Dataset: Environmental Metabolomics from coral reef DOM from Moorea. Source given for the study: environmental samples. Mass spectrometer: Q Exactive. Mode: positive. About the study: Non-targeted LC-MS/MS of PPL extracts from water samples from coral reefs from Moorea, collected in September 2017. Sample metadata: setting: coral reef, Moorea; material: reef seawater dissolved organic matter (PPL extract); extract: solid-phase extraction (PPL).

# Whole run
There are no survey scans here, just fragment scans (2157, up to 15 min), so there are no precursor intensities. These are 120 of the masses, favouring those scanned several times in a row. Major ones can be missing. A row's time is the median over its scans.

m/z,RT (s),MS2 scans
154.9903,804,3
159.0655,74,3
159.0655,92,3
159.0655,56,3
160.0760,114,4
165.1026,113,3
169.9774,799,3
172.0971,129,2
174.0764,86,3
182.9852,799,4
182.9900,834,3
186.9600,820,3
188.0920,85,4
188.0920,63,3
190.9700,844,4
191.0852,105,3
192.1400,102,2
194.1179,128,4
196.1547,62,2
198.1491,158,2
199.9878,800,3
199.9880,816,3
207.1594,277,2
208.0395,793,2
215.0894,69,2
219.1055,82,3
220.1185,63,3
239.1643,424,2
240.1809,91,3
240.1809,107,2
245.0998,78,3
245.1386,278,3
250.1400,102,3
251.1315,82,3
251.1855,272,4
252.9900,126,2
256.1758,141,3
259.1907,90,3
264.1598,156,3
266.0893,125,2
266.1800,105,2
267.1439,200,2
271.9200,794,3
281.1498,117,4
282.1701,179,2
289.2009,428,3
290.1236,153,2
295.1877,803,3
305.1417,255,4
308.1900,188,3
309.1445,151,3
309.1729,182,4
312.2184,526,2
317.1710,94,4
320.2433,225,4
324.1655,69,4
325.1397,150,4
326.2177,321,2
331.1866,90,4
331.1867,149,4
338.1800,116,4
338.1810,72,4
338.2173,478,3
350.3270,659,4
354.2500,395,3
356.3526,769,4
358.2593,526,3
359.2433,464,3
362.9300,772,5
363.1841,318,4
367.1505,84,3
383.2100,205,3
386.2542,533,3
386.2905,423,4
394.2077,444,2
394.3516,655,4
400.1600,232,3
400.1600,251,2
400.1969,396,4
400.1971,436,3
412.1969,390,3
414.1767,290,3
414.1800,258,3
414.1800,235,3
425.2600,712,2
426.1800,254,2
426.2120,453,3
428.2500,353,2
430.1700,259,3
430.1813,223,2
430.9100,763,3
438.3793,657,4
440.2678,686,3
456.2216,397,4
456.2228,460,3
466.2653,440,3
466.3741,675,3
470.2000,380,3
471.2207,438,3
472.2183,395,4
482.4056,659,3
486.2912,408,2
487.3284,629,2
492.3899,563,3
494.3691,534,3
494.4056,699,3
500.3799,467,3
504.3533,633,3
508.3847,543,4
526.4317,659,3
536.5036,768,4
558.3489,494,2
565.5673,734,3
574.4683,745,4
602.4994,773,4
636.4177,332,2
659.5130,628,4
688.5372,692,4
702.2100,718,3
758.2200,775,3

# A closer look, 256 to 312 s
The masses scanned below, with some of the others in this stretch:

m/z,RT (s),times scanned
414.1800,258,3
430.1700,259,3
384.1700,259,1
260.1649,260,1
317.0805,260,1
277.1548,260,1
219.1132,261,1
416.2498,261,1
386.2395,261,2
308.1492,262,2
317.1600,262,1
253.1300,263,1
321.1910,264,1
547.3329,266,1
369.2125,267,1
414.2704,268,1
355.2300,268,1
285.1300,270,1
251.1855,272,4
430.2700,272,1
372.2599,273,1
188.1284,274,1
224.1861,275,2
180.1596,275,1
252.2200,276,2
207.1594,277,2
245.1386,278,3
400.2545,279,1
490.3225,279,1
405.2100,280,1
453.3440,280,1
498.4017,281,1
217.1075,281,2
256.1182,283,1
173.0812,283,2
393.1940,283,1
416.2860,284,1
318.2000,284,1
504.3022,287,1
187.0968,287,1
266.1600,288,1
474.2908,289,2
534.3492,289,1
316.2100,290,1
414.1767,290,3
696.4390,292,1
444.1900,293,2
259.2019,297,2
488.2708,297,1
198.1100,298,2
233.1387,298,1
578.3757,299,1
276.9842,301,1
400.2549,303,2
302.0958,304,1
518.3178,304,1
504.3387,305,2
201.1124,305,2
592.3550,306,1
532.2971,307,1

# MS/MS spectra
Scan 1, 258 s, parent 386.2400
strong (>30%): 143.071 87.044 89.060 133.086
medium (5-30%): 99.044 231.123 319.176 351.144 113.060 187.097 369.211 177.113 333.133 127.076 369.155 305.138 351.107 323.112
Ion C16H36NO9+, likely [M+NH4]+ of C16H32O9; structure open.
Fragment ions: m/z 369.211 C16H33O9+ loss of NH3; m/z 319.176 C15H27O7+; m/z 187.097 C9H15O4+; m/z 177.113 C8H17O4+; m/z 143.071 C7H11O3+; m/z 133.086 C6H13O3+; m/z 127.076 C7H11O2+; m/z 113.060 C6H9O2+; m/z 99.044 C5H7O2+; m/z 89.060 C4H9O2+; m/z 87.044 C4H7O2+

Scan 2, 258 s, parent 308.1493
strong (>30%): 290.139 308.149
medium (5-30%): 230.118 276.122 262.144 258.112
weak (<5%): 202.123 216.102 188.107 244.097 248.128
Ion C16H22NO5+, likely [M+H]+ of C16H21NO5; structure open.
Fragment ions: m/z 308.149 C16H22NO5+ precursor; m/z 290.139 C16H20NO4+ loss of H2O; m/z 276.122 C15H18NO4+ loss of CH4O; m/z 262.144 C15H20NO3+ loss of CH2O2; m/z 258.112 C15H16NO3+; m/z 230.118 C14H16NO2+ loss of C2H6O3

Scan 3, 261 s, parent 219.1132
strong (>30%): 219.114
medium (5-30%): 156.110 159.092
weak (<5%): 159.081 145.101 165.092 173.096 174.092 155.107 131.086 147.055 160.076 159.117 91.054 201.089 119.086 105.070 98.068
Best ion formula, uncertain: C12H15N2O2+.
Fragment ions: m/z 219.114 C12H15N2O2+ precursor; m/z 174.092 C11H12NO+ loss of CH3NO; m/z 165.092 C10H13O2+ loss of C2H2N2; m/z 160.076 C10H10NO+ loss of C2H5NO; m/z 159.092 C10H11N2+ loss of C2H4O2; m/z 159.081 C11H11O+ loss of CH4N2O; m/z 147.055 C8H7N2O+ loss of C4H8O; m/z 145.101 C11H13+ loss of CH2N2O2; m/z 131.086 C10H11+ loss of C2H4N2O2; m/z 119.086 C9H11+; m/z 105.070 C8H9+; m/z 91.054 C7H7+

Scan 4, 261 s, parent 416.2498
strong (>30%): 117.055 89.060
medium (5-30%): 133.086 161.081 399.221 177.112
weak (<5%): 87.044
[M+NH4]+ of C17H34O10; a weak lead is COC(=O)COCCOCCOCCOCCOCCOCCOCCO or something close to it. Class: Carboxylic acids and derivatives.
Possible structures for C17H34O10 [M+NH4]+ (probability): COC(=O)COCCOCCOCCOCCOCCOCCOCCO, p=38%; not listed, p=62%
Fragment ions: m/z 177.112 C8H17O4+; m/z 161.081 C7H13O4+; m/z 133.086 C6H13O3+; m/z 117.055 C5H9O3+; m/z 89.060 C4H9O2+

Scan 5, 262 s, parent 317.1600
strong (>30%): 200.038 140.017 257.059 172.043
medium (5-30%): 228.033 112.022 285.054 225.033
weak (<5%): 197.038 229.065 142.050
Best ion formula, uncertain: C15H25O7+. The call may need more than this one scan. Much of the strong signal is not assigned to this ion.

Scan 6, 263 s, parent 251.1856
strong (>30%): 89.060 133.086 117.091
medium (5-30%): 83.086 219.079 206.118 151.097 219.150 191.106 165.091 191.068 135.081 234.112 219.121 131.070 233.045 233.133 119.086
Candidate ion formulas, none certain: C12H27O5+ 0.65. Top candidate: [M+H]+ of C12H26O5. Under C12H27O5+: fragment formulas: 151.097 C6H15O4+, 135.081 C9H11O+, 133.086 C6H13O3+, 131.070 C6H11O3+, 119.086 C9H11+, 117.091 C6H13O2+, 89.060 C4H9O2+, 83.086 C6H11+. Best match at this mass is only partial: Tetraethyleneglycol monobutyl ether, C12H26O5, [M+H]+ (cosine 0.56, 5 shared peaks).

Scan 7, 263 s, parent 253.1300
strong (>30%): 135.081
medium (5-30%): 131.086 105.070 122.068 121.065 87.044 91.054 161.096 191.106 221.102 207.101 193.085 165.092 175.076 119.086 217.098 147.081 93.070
Fragments with one fitting formula: 135.081 C9H11O+, 131.086 C10H11+, 121.065 C8H9O+, 119.086 C9H11+, 105.070 C8H9+, 93.070 C7H9+, 91.054 C7H7+, 87.044 C4H7O2+. Candidate ion formulas, none certain: C11H17N4O3+ 0.14. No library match.

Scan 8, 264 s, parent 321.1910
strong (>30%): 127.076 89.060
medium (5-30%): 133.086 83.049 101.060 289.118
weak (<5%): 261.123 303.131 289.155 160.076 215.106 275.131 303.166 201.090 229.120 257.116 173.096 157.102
Best ion formula, uncertain: C15H29O7+. Possibly formed in the source.
Fragment ions: m/z 133.086 C6H13O3+; m/z 127.076 C7H11O2+; m/z 101.060 C5H9O2+; m/z 89.060 C4H9O2+; m/z 83.049 C5H7O+

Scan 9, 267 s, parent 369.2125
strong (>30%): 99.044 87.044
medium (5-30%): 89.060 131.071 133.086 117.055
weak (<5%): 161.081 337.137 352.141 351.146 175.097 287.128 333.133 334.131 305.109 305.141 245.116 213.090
[M+H]+ of C16H32O9; a weak lead is COC(=O)CCOCCOCCOCCOCCOCCOCCO or something close to it.
Possible structures for C16H32O9 [M+H]+ (probability): COC(=O)CCOCCOCCOCCOCCOCCOCCO, p=27%; not listed, p=73%
Fragment ions: m/z 161.081 C7H13O4+; m/z 133.086 C6H13O3+; m/z 131.071 C6H11O3+; m/z 117.055 C5H9O3+; m/z 99.044 C5H7O2+; m/z 89.060 C4H9O2+; m/z 87.044 C4H7O2+

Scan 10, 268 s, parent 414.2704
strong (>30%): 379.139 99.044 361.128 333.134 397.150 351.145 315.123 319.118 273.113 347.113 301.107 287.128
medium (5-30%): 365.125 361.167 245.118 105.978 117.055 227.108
Composition C18H40NO9+; not identified further. A better scan would help confirm this. Much of the strong signal is not assigned to this ion.

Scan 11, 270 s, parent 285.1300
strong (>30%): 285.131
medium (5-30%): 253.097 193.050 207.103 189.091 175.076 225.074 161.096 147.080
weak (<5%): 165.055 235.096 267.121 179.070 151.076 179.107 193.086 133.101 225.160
Fragments with one fitting formula: 133.101 C10H13+. No formula scored well. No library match.

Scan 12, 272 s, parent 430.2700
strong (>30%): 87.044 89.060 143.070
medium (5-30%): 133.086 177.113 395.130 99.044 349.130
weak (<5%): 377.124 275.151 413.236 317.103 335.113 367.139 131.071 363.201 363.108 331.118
Fragments with one fitting formula: 143.070 C7H11O3+, 133.086 C6H13O3+, 99.044 C5H7O2+, 89.060 C4H9O2+, 87.044 C4H7O2+. Candidate ion formulas, none certain: C20H42NNaO5P+ 0.09. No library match.

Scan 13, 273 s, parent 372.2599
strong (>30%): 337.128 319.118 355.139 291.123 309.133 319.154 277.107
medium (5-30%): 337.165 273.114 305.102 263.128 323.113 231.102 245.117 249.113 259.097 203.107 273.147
Ion C16H38NO8+, likely [M+NH4]+ of C16H34O8; structure open. Much of the strong signal is not assigned to this ion.

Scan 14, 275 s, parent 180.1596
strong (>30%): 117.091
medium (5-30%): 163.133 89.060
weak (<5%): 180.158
[M+NH4]+ of C8H18O3; best candidate, uncertain: Diethylene glycol diethyl ether, CCOCCOCCOCC.
Possible structures for C8H18O3 [M+NH4]+ (probability): Diethylene glycol diethyl ether, CCOCCOCCOCC, p=54%; 2,2-diethoxy-1-methoxypropane, CCOC(C)(COC)OCC, p=11%; 1,1,2-triethoxyethane, CCOCC(OCC)OCC, p=3%; 1,1-diethoxy-2-methoxypropane, CCOC(OCC)C(C)OC, p=3%; not listed, p=29%
Fragment ions: m/z 180.158 C8H22NO3+ precursor; m/z 163.133 C8H19O3+ loss of NH3; m/z 117.091 C6H13O2+; m/z 89.060 C4H9O2+

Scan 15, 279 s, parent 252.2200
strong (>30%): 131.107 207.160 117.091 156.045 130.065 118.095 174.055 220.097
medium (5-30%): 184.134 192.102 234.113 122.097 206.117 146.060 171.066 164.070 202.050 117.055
No formula scored well. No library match.

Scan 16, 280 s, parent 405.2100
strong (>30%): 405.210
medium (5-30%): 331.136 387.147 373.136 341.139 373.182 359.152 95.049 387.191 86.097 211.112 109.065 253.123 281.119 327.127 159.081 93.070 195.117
Fragments with one fitting formula: 109.065 C7H9O+, 95.049 C6H7O+, 93.070 C7H9+, 86.097 C5H12N+. No formula scored well. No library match.

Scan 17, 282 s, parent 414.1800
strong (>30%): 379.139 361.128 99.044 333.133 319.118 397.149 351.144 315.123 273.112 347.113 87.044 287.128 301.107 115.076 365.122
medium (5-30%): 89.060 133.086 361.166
Reads as metal adduct ion. A better scan would help confirm this.

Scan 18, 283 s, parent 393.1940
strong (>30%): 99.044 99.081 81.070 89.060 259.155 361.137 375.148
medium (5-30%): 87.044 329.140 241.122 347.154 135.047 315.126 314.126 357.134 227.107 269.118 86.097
Fragments with one fitting formula: 99.081 C6H11O+, 99.044 C5H7O2+, 89.060 C4H9O2+, 87.044 C4H7O2+, 86.097 C5H12N+, 81.070 C6H9+. No formula scored well. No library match.

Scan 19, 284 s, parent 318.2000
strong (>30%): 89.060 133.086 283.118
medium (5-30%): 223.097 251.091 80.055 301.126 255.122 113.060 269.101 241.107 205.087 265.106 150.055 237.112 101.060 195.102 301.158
Fragments with one fitting formula: 133.086 C6H13O3+, 113.060 C6H9O2+, 101.060 C5H9O2+, 89.060 C4H9O2+. No formula scored well. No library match.

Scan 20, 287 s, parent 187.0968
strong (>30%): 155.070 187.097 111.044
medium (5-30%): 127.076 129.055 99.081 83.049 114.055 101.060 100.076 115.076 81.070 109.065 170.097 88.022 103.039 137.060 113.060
Ion C9H15O4+, likely [M+H]+ of C9H14O4; structure open.
Fragment ions: m/z 187.097 C9H15O4+ precursor; m/z 155.070 C8H11O3+ loss of CH4O; m/z 137.060 C8H9O2+; m/z 129.055 C6H9O3+ loss of C3H6O; m/z 127.076 C7H11O2+ loss of C2H4O2; m/z 115.076 C6H11O2+ loss of C3H4O2; m/z 113.060 C6H9O2+ loss of C3H6O2; m/z 111.044 C6H7O2+ loss of C3H8O2; m/z 109.065 C7H9O+ loss of C2H6O3; m/z 103.039 C4H7O3+ loss of C5H8O; m/z 101.060 C5H9O2+ loss of C4H6O2; m/z 99.081 C6H11O+ loss of C3H4O3; m/z 83.049 C5H7O+; m/z 81.070 C6H9+

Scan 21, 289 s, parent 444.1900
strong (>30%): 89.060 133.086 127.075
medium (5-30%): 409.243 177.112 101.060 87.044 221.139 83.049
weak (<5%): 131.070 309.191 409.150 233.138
Fragments with one fitting formula: 133.086 C6H13O3+, 127.075 C7H11O2+, 101.060 C5H9O2+, 89.060 C4H9O2+, 87.044 C4H7O2+, 83.049 C5H7O+. No formula scored well. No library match.

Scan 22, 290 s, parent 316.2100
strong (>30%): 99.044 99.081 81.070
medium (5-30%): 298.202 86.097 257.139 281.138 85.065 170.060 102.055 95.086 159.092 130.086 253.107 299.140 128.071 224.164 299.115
Fragments with one fitting formula: 130.086 C6H12NO2+, 102.055 C4H8NO2+, 99.081 C6H11O+, 99.044 C5H7O2+, 95.086 C7H11+, 86.097 C5H12N+, 85.065 C5H9O+, 81.070 C6H9+. Candidate ion formulas, none certain: C14H31NNaO5+ 0.12. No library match.

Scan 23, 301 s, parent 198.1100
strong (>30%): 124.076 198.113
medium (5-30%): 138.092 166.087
Ion C10H16NO3+, likely [M+H]+ of C10H15NO3; structure open.
Fragment ions: m/z 198.113 C10H16NO3+ precursor; m/z 166.087 C9H12NO2+ loss of CH4O; m/z 138.092 C8H12NO+ loss of C2H4O2; m/z 124.076 C7H10NO+ loss of C3H6O2

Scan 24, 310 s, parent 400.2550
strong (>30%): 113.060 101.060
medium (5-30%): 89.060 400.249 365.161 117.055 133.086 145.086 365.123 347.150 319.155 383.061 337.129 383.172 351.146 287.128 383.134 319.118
Ion C17H38NO9+, likely [M+NH4]+ of C17H34O9; structure open. A better scan would help confirm this.
Fragment ions: m/z 145.086 C7H13O3+; m/z 133.086 C6H13O3+; m/z 117.055 C5H9O3+; m/z 113.060 C6H9O2+; m/z 101.060 C5H9O2+; m/z 89.060 C4H9O2+

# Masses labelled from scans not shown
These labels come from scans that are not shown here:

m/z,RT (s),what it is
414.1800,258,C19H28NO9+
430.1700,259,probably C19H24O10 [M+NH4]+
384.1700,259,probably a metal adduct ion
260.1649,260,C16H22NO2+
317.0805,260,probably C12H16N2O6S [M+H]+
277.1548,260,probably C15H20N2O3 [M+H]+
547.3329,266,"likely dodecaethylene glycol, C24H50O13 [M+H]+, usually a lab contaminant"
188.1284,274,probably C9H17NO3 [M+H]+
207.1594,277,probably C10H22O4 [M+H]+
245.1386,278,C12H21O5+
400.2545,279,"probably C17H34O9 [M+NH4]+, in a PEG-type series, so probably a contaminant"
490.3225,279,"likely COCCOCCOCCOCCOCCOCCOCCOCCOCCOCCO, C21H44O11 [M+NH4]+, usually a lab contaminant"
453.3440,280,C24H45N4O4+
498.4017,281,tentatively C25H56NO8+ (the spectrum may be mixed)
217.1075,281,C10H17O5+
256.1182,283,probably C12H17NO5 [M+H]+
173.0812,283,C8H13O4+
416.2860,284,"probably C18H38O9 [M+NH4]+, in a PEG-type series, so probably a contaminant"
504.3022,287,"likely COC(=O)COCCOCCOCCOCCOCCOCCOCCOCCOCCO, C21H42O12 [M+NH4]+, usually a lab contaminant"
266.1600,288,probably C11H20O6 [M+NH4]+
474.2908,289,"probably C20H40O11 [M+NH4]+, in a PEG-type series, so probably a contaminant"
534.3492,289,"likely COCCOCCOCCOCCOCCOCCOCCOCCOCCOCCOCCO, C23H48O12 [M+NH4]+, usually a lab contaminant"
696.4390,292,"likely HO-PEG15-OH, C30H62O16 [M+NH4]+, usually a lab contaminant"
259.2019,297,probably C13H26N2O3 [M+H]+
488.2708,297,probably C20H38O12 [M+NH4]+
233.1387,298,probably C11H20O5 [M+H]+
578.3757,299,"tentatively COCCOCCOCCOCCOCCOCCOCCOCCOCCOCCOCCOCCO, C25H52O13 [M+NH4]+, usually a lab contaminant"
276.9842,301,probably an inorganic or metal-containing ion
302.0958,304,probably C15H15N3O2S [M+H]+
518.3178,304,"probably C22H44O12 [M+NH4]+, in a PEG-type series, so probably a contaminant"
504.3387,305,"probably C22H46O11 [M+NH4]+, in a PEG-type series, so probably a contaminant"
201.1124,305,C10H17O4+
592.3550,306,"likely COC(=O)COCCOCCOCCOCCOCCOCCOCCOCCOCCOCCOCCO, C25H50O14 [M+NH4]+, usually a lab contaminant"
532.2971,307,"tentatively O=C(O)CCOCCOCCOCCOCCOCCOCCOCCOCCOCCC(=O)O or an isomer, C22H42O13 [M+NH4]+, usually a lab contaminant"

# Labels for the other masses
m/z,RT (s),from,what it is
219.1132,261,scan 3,tentatively C12H15N2O2+
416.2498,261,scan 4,"tentatively COC(=O)COCCOCCOCCOCCOCCOCCOCCO or an isomer, C17H34O10 [M+NH4]+, usually a lab contaminant"
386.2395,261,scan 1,"probably C16H32O9 [M+NH4]+, in a PEG-type series, so probably a contaminant"
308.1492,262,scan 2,probably C16H21NO5 [M+H]+
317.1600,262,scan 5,tentatively C15H25O7+ (the spectrum may be mixed)
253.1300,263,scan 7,unlabelled
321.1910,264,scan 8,tentatively C15H29O7+
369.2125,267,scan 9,"tentatively COC(=O)CCOCCOCCOCCOCCOCCOCCO or an isomer, C16H32O9 [M+H]+, usually a lab contaminant"
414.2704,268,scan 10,probably C18H40NO9+ (the spectrum may be mixed)
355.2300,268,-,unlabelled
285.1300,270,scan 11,unlabelled
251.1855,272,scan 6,unlabelled
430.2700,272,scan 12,unlabelled
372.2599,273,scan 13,"probably C16H34O8 [M+NH4]+ (the spectrum may be mixed), in a PEG-type series, so probably a contaminant"
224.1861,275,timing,probably [M+NH4]+ of the molecule that gives 207.1594 (C10H22O4)
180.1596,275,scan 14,"tentatively Diethylene glycol diethyl ether, C8H18O3 [M+NH4]+, usually a lab contaminant"
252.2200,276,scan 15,unlabelled
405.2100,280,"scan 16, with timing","probably [M+Na]+ of the molecule that gives 400.2545 (C17H34O9), in a PEG-type series, so probably a contaminant"
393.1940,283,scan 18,unlabelled
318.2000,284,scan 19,unlabelled
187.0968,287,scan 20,probably C9H14O4 [M+H]+
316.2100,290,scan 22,unlabelled
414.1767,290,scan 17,probably a metal adduct ion
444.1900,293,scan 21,unlabelled
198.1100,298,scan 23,probably C10H15NO3 [M+H]+
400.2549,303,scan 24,"probably C17H34O9 [M+NH4]+, in a PEG-type series, so probably a contaminant"

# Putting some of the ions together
- At 277 s, 2 masses probably come from one molecule, C10H22O4: 207.1594 [M+H]+ and 224.1861 [M+NH4]+.
- At 279 s, 2 masses probably come from one molecule, C17H34O9, in a PEG-type series, so probably a contaminant: 400.2545 [M+NH4]+ and 405.2100 [M+Na]+.